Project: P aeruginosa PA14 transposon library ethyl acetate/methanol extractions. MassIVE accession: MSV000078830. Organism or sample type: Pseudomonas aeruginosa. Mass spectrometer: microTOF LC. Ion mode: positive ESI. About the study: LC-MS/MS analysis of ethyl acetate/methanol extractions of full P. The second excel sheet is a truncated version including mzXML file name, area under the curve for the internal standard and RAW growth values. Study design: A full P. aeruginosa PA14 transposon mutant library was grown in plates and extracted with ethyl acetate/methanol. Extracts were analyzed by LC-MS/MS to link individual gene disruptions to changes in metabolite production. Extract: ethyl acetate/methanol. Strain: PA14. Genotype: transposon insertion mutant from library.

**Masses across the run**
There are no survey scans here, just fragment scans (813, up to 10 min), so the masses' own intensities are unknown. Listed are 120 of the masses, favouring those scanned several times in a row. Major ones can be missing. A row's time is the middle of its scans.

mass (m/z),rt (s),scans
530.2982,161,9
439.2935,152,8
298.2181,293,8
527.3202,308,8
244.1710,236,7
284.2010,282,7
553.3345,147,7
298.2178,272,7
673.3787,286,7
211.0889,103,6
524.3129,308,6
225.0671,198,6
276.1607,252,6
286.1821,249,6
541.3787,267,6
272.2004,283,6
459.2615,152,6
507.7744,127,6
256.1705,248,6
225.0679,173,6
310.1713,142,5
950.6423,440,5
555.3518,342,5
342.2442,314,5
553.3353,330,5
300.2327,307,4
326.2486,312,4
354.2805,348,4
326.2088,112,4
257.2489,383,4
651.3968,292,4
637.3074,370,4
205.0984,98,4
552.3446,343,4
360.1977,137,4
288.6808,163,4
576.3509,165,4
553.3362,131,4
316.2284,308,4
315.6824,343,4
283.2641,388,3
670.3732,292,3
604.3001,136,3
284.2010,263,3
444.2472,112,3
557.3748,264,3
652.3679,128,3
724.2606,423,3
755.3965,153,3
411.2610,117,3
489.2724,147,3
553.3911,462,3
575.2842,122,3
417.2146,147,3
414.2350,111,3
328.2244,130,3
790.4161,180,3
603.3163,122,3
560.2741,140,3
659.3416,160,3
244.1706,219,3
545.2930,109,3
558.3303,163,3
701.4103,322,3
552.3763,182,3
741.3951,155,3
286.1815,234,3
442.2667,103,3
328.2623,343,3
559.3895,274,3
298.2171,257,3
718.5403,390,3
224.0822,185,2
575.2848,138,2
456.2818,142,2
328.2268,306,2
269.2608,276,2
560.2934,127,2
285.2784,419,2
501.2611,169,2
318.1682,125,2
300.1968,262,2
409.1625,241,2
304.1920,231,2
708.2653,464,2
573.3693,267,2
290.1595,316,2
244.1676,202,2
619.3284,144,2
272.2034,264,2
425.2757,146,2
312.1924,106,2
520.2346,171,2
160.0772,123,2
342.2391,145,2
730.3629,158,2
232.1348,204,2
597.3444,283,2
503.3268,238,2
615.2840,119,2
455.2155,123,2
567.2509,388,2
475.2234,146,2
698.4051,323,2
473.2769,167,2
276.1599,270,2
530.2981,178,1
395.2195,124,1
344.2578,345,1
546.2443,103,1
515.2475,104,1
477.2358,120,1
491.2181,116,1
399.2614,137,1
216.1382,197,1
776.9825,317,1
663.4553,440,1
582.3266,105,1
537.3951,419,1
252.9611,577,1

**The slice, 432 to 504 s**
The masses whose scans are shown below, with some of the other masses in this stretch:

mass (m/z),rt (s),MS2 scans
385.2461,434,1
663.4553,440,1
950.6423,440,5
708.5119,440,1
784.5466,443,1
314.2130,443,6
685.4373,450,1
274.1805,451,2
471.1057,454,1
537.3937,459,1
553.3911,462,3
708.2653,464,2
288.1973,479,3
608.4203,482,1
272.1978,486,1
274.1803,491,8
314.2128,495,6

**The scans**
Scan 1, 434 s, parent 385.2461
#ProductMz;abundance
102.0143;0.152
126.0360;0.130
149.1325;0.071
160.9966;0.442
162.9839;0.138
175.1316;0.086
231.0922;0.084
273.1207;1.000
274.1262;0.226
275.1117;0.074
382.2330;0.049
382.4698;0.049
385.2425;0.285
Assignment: Likely formula C19H36N4S2 ([M+H]+, ion C19H37N4S2+). A better scan would help confirm this. Confidence 0.85.
Ranked candidates for C19H36N4S2 [M+H]+:
- 6-(dioctylamino)-1H-1,3,5-triazine-2,4-dithione, CCCCCCCCN(CCCCCCCC)c1nc(=S)[nH]c(=S)[nH]1: 14%
- 4,6-bis(octylsulfanyl)-1,3,5-triazin-2-amine, CCCCCCCCSc1nc(N)nc(SCCCCCCCC)n1: 6%
- 6-[bis(2-ethylhexyl)amino]-1H-1,3,5-triazine-2,4-dithione, CCCCC(CC)CN(CC(CC)CCCC)c1nc(=S)[nH]c(=S)[nH]1: 5%
- other: 75%
Annotated peaks:
- 385.2425 = precursor
- 273.1207 = C11H21N4S2+
- 149.1325 = C11H17+
- 126.0360 = C6H8NS+

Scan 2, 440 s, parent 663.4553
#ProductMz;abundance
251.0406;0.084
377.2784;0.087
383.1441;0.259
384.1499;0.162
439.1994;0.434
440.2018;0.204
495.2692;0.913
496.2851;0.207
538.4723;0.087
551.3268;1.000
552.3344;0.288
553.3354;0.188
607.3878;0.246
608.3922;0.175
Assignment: [M+H]+ of C42H63O4P, probably Tris(2,4-di-tert-butylphenyl)phosphate, CC(C)(C)c1ccc(OP(=O)(Oc2ccc(C(C)(C)C)cc2C(C)(C)C)Oc2ccc(C(C)(C)C)cc2C(C)(C)C)c(C(C)(C)C)c1. Confidence 0.81.
Ranked candidates for C42H63O4P [M+H]+:
- Tris(2,4-di-tert-butylphenyl)phosphate, CC(C)(C)c1ccc(OP(=O)(Oc2ccc(C(C)(C)C)cc2C(C)(C)C)Oc2ccc(C(C)(C)C)cc2C(C)(C)C)c(C(C)(C)C)c1: 81%
- other: 19%
Annotated peaks:
- 607.3878 = C38H56O4P+ (C4H8 lost)
- 551.3268 = C34H48O4P+
- 495.2692 = C30H40O4P+
- 439.1994 = C26H32O4P+
- 383.1441 = C22H24O4P+
- 377.2784 = C20H42O4P+

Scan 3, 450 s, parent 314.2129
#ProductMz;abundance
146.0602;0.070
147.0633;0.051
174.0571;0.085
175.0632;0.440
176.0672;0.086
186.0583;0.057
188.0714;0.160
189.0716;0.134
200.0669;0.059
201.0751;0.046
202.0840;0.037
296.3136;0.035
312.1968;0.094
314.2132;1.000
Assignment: Reads as metal adduct ion. Confidence 0.77.

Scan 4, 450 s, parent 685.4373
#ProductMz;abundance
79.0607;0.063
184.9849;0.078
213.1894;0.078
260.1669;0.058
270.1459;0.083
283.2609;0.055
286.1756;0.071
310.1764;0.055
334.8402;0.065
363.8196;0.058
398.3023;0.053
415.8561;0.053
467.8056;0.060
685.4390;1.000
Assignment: The ion is C42H63NaO4P+. This ion alone may not settle the call.

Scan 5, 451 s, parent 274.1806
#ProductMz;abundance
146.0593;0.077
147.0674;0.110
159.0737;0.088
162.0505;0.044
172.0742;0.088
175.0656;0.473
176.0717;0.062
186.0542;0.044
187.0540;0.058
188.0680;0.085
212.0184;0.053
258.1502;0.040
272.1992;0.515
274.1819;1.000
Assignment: Ion formula probably C17H24NO2+. A better scan would help confirm this.

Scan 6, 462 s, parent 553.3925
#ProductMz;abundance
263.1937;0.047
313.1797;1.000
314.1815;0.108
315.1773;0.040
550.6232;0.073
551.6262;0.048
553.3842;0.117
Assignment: Likely formula C30H58O5S ([M+Na]+, ion C30H58NaO5S+). Confidence 0.71.
Ranked candidates for C30H58O5S [M+Na]+:
- Didodecyl 3,3'-sulphinylbispropionate, CCCCCCCCCCCCOC(=O)CC[S+]([O-])CCC(=O)OCCCCCCCCCCCC: 37%
- other: 63%

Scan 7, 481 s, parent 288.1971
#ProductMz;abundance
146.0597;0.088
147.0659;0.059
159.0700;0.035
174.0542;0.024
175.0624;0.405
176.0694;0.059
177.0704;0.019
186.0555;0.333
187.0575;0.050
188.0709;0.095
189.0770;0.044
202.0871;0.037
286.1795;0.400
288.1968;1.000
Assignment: The ion is C18H26NO2+.

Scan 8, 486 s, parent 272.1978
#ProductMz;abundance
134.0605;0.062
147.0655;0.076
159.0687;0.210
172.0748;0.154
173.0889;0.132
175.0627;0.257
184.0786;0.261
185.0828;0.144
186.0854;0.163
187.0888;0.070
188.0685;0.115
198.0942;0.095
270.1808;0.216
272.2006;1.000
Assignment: Likely formula C18H25NO ([M+H]+, ion C18H26NO+).

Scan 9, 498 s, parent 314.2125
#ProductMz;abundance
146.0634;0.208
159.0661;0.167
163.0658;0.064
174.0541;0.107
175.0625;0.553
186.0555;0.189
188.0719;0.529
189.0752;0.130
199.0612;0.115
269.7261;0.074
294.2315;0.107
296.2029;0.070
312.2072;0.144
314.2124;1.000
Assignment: Reads as metal adduct ion. Confidence 0.77.

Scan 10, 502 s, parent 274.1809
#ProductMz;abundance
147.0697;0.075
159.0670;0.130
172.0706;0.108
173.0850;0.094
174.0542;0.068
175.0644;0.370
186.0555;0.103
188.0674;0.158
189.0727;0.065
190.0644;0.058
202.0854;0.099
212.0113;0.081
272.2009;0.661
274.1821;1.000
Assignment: Ion formula probably C17H24NO2+. A better scan would help confirm this.

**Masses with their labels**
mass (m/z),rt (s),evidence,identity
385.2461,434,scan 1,probably C19H36N4S2 [M+H]+
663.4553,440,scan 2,"likely Tris(2,4-di-tert-butylphenyl)phosphate, C42H63O4P [M+H]+, usually a lab contaminant"
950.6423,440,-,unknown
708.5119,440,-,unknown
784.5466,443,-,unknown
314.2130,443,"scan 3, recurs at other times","probably a metal adduct ion (perhaps background, or a peak's tail)"
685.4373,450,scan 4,probably C42H63NaO4P+
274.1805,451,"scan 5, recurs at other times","tentatively C17H24NO2+ (perhaps background, or a peak's tail)"
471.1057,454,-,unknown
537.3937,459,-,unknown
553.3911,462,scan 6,probably C30H58O5S [M+Na]+
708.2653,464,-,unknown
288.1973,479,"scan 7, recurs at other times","probably C18H26NO2+ (perhaps background, or a peak's tail)"
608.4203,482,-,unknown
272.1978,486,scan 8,probably C18H25NO [M+H]+
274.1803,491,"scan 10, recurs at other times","tentatively C17H24NO2+ (perhaps background, or a peak's tail)"
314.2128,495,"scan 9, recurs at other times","probably a metal adduct ion (perhaps background, or a peak's tail)"